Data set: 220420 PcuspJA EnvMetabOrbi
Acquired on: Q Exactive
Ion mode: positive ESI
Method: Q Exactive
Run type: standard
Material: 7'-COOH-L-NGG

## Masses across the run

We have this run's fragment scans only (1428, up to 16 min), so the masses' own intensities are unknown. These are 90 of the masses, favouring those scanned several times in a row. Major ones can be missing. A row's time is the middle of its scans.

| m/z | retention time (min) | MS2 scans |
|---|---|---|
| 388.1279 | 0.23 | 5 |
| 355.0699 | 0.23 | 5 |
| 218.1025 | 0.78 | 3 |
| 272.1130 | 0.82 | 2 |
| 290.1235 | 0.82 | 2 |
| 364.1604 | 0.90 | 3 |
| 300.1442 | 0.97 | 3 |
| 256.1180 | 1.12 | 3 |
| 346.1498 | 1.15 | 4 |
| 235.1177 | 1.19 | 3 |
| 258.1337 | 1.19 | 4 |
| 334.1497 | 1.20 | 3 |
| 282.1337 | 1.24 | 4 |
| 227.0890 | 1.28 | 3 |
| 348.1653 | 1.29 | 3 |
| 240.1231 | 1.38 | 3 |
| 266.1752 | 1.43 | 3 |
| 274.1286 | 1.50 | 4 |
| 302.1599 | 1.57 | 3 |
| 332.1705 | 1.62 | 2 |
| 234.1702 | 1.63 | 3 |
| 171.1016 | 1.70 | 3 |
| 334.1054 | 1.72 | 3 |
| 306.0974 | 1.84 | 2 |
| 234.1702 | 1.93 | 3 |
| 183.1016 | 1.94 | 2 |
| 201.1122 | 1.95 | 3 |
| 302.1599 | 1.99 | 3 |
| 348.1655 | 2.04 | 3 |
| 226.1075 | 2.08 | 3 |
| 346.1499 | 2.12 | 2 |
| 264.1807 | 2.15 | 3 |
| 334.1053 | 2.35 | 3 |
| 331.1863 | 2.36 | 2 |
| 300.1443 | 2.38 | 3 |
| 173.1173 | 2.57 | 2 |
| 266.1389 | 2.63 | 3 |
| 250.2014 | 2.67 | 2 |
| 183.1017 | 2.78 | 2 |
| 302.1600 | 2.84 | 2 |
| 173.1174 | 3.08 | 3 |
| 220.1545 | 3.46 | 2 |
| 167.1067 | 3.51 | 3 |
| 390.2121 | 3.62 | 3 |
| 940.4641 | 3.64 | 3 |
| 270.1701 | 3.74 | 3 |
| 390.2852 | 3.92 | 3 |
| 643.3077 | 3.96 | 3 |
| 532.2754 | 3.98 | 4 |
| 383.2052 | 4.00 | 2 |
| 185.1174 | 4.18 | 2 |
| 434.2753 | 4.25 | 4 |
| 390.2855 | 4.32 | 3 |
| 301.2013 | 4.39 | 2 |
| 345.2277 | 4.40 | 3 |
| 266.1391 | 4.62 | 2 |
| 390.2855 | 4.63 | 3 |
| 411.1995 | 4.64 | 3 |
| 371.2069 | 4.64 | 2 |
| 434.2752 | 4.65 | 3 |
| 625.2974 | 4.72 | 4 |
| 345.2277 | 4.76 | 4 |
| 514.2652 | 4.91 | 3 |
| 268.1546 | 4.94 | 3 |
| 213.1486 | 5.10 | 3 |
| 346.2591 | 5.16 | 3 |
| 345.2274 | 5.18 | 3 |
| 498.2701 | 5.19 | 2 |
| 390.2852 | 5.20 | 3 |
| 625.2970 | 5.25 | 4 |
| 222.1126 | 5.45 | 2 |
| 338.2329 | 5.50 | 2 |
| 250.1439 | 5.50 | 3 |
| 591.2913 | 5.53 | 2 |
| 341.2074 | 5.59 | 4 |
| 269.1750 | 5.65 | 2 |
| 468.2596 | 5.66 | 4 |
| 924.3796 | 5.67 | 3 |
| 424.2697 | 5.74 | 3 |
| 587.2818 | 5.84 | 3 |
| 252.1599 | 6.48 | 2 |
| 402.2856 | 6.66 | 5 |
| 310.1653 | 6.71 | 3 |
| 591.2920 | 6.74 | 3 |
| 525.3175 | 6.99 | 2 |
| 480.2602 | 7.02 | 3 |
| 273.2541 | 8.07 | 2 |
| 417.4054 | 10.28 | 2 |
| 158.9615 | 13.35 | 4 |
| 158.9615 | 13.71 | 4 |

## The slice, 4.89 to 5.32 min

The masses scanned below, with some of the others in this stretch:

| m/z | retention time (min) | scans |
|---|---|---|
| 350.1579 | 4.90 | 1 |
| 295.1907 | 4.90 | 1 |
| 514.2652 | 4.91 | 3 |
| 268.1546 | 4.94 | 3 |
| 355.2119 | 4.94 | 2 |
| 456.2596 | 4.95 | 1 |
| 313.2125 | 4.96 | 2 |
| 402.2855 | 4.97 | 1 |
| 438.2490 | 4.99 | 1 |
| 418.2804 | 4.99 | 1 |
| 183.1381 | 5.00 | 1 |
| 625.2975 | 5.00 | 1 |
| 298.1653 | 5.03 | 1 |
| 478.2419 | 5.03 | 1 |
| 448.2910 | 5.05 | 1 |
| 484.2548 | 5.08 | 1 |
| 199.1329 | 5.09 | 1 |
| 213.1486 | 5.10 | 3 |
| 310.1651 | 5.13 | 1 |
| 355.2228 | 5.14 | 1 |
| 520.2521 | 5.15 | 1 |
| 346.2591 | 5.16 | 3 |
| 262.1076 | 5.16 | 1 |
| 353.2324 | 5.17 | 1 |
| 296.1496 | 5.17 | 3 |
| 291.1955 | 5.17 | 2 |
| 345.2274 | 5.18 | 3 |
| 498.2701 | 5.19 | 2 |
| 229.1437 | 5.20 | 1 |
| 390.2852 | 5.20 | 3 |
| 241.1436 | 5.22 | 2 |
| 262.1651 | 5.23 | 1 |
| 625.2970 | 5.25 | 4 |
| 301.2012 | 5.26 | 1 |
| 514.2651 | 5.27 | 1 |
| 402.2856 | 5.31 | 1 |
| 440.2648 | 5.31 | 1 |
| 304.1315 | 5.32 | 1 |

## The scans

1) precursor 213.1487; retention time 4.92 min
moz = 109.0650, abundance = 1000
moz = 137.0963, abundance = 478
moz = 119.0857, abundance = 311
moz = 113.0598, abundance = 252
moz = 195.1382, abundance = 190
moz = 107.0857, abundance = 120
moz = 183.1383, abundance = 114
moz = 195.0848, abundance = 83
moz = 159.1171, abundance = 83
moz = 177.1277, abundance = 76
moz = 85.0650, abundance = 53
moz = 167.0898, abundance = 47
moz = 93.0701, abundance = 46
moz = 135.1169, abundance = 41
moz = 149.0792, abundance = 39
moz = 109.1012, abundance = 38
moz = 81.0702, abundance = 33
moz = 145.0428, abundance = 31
Composition C12H21O3+; not identified further.

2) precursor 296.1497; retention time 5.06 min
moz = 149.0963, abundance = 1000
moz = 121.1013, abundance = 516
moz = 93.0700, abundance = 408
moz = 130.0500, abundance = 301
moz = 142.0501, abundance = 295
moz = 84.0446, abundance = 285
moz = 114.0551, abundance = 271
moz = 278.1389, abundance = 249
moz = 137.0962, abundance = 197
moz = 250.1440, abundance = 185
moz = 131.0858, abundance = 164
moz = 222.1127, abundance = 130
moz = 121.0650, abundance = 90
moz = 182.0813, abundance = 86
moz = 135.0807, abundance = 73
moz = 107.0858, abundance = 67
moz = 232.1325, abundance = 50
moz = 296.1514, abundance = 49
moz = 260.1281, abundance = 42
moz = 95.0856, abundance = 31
Composition C15H22NO5+; not identified further.

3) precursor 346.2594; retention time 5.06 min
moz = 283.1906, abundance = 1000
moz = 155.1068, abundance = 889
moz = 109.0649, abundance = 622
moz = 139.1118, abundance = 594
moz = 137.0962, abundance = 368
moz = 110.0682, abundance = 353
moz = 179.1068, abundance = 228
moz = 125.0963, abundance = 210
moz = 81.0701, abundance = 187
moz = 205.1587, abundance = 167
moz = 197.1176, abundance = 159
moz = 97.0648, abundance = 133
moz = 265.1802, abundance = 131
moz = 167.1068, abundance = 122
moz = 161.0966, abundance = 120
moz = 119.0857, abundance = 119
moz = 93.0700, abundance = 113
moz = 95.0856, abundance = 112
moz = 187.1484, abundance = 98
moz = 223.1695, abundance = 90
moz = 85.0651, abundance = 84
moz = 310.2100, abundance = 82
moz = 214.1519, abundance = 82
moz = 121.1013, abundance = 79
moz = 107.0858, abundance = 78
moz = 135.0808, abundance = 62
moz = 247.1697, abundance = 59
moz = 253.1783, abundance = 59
Likely formula C18H32O5 ([M+NH4]+, ion C18H36NO5+).

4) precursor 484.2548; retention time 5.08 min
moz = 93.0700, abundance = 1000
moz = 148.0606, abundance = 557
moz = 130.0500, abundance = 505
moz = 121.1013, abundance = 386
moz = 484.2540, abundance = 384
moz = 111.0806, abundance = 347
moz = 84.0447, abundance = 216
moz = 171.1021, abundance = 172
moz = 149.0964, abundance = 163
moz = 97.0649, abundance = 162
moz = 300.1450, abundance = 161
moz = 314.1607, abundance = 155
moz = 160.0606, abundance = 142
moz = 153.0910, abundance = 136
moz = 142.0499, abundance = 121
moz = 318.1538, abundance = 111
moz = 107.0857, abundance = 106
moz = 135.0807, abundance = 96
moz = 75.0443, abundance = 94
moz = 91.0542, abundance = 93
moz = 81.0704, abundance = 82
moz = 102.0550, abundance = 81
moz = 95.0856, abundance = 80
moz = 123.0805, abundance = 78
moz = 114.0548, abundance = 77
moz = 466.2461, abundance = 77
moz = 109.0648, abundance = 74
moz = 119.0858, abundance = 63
Composition C24H38NO9+; not identified further.

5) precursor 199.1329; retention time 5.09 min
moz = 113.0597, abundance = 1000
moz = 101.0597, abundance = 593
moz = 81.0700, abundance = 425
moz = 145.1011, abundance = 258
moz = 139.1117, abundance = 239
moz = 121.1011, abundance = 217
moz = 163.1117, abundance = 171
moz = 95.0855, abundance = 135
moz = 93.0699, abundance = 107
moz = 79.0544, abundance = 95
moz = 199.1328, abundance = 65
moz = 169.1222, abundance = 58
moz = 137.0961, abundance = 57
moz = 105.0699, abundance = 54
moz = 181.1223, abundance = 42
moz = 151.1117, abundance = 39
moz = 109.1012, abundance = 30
Assigned ions: 113.0597 C6H9O2+, 101.0597 C5H9O2+, 81.0700 C6H9+. Composition C11H19O3+; not identified further.

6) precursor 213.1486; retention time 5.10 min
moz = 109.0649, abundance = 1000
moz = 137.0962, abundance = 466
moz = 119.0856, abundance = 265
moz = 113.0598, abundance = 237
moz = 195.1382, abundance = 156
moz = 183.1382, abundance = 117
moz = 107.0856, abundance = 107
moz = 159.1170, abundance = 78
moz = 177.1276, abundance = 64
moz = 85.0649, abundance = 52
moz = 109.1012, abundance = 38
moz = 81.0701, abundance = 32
Assigned product ions: 119.0856 C9H11+, 109.0649 C7H9O+. Composition C12H21O3+; not identified further.

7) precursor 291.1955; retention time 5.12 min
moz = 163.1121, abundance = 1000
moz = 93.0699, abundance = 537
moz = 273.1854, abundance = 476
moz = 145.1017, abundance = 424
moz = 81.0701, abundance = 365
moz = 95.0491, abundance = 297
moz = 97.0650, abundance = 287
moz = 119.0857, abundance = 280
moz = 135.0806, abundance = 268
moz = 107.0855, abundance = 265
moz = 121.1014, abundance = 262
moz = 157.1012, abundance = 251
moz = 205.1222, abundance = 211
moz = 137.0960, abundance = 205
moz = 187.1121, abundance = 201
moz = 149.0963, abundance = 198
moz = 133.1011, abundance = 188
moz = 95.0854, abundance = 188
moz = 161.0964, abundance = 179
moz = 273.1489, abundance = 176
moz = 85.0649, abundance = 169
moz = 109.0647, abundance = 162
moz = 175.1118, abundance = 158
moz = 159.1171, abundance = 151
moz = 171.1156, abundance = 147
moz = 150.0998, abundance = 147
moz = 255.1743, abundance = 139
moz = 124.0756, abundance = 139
Composition C18H27O3+; not identified further.

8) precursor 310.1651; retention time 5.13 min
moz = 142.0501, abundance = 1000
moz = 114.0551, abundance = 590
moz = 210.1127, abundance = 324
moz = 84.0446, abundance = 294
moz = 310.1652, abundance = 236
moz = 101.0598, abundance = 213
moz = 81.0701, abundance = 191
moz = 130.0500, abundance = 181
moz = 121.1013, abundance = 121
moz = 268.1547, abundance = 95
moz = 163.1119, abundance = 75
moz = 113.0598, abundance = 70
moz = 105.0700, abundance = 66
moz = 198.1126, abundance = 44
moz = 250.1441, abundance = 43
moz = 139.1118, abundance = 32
Composition C16H24NO5+; not identified further. Likely class: Carboxylic acids and derivatives.

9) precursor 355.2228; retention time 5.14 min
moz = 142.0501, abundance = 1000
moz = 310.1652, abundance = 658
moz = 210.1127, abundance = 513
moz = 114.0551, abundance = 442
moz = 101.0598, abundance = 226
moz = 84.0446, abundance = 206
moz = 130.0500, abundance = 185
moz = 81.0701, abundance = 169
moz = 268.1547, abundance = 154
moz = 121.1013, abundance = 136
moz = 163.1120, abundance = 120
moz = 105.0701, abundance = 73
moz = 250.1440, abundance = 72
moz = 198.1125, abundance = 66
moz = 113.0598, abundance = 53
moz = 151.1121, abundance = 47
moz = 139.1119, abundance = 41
Losses from the precursor: C2H7N to 310.1652. Fragments with one fitting formula: 142.0501 C6H8NO3+, 130.0500 C5H8NO3+, 114.0551 C5H8NO2+, 101.0598 C5H9O2+, 84.0446 C4H6NO+. Often a marker: 84.0446 (glutamate or glutamine fragment); isomers are possible.

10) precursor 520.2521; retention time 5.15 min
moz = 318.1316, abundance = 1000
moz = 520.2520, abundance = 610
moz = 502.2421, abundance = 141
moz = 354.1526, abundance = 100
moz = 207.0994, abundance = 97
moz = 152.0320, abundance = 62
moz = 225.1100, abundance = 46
Losses from the precursor: H2O to 502.2421. Best ion formula, uncertain: C25H39NNaO9+.

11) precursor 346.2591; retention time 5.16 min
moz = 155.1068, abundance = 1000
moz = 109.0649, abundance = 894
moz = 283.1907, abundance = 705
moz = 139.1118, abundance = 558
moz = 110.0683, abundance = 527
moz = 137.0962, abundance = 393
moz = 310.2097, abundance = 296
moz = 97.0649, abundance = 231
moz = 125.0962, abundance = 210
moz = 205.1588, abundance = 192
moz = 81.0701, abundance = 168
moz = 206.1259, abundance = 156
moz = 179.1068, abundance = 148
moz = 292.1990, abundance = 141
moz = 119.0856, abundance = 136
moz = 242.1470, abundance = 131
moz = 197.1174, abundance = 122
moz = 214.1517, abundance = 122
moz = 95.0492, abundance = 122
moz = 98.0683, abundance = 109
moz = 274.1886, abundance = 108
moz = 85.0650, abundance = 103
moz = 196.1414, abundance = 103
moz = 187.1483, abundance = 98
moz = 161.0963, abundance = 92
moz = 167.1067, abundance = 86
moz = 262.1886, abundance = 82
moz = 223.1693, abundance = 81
Likely formula C18H32O5 ([M+NH4]+, ion C18H36NO5+).

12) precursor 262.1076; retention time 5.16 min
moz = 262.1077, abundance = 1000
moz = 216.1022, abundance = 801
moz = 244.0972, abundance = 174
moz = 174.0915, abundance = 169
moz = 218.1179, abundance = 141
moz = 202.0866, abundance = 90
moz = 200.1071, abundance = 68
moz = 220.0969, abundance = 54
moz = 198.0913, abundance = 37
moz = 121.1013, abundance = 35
Likely formula C14H15NO4 ([M+H]+, ion C14H16NO4+).

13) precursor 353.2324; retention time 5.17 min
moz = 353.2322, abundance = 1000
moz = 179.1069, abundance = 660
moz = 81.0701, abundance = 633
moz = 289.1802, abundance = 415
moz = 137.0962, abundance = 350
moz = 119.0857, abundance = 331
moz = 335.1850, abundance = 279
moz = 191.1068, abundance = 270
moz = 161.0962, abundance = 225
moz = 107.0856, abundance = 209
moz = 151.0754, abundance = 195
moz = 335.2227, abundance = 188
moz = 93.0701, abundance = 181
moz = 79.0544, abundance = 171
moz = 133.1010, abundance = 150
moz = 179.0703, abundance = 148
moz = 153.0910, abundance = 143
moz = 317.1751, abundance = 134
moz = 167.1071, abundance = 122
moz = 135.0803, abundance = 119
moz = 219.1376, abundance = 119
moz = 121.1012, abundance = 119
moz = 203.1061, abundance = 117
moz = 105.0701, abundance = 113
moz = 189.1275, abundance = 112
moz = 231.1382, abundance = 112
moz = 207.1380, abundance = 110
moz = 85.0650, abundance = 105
Composition C20H33O5+; not identified further.

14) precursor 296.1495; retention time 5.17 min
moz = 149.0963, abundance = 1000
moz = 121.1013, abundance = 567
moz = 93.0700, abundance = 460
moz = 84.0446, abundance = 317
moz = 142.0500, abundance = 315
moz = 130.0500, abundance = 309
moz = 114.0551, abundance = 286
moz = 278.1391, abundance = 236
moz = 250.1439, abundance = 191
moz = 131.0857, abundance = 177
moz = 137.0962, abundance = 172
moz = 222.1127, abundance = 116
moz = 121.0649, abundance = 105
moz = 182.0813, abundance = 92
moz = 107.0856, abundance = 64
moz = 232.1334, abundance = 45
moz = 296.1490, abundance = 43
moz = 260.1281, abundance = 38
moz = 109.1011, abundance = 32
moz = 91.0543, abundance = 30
Composition C15H22NO5+; not identified further.

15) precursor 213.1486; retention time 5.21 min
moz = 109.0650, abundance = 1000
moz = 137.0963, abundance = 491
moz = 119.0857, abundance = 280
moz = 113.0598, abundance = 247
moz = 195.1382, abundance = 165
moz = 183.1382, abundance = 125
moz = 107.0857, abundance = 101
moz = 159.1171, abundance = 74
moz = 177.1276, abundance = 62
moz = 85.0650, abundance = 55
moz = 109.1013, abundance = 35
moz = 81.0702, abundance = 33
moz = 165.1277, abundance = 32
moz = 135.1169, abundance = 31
Composition C12H21O3+; not identified further.

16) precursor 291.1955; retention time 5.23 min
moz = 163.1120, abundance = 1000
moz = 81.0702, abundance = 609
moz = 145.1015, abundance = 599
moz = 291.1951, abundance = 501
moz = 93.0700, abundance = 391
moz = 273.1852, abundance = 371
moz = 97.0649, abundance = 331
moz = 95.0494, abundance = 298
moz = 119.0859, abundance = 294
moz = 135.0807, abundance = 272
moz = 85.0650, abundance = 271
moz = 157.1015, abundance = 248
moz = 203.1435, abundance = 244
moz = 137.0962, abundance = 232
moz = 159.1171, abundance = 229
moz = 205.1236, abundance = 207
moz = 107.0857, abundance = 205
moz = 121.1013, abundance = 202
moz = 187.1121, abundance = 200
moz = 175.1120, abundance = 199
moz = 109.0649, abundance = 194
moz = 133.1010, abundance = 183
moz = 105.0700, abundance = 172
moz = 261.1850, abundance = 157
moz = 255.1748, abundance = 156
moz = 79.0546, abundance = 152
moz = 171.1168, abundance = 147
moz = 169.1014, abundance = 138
Composition C18H27O3+; not identified further.

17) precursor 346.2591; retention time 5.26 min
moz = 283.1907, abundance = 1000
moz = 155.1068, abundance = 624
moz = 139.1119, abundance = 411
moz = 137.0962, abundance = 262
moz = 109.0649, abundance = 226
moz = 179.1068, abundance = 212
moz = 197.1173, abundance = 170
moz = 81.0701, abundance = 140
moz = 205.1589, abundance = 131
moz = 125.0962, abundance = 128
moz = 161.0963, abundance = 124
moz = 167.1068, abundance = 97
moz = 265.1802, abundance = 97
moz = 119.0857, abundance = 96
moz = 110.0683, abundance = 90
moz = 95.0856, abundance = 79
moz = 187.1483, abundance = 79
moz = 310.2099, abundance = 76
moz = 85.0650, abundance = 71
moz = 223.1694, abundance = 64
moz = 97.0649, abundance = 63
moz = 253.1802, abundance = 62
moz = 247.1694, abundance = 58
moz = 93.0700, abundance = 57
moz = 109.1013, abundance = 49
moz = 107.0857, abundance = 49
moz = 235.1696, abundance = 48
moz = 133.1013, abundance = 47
Likely formula C18H32O5 ([M+NH4]+, ion C18H36NO5+).

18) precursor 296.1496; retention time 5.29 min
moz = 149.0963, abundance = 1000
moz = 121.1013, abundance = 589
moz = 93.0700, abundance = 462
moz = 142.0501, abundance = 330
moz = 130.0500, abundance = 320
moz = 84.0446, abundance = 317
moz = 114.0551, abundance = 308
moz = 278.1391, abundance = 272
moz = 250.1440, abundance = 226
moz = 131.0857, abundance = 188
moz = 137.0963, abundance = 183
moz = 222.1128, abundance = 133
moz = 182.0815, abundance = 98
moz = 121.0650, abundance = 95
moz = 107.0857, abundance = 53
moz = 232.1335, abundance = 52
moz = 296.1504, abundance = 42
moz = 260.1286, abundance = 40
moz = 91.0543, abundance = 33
Composition C15H22NO5+; not identified further.

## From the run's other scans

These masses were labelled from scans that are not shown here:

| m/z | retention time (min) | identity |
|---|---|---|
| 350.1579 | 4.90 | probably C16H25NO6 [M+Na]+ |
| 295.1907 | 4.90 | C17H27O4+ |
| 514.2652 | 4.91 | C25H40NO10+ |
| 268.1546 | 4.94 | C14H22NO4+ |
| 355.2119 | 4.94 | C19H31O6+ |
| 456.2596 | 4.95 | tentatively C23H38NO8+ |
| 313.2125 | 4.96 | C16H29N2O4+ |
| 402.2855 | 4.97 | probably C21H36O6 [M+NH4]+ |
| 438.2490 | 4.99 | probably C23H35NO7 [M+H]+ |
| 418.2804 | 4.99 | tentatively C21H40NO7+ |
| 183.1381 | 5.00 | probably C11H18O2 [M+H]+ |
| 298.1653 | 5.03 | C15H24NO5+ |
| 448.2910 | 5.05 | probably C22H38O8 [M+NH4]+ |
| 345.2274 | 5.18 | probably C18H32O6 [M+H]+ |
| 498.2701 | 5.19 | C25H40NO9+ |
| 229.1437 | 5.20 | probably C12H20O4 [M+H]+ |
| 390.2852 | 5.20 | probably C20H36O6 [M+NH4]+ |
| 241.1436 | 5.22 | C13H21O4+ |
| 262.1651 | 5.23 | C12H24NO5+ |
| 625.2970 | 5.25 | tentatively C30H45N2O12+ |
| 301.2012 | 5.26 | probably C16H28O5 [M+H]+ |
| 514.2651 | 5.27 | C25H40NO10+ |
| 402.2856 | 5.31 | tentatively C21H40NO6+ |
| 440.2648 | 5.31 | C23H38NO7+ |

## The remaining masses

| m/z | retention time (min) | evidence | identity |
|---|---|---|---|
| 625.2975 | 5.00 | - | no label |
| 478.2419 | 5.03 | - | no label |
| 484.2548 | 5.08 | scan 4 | C24H38NO9+ |
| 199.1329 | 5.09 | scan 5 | C11H19O3+ |
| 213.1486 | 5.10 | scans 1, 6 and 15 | C12H21O3+ |
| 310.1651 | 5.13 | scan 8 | C16H24NO5+ |
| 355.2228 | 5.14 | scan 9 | no label |
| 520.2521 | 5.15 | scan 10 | tentatively C25H39NNaO9+ |
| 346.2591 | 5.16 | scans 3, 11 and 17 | probably C18H32O5 [M+NH4]+ |
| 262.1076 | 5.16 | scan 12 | probably C14H15NO4 [M+H]+ |
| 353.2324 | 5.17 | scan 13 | C20H33O5+ |
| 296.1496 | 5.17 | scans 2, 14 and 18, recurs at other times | C15H22NO5+ (perhaps background, or a peak's tail) |
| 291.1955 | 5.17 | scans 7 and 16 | C18H27O3+ |
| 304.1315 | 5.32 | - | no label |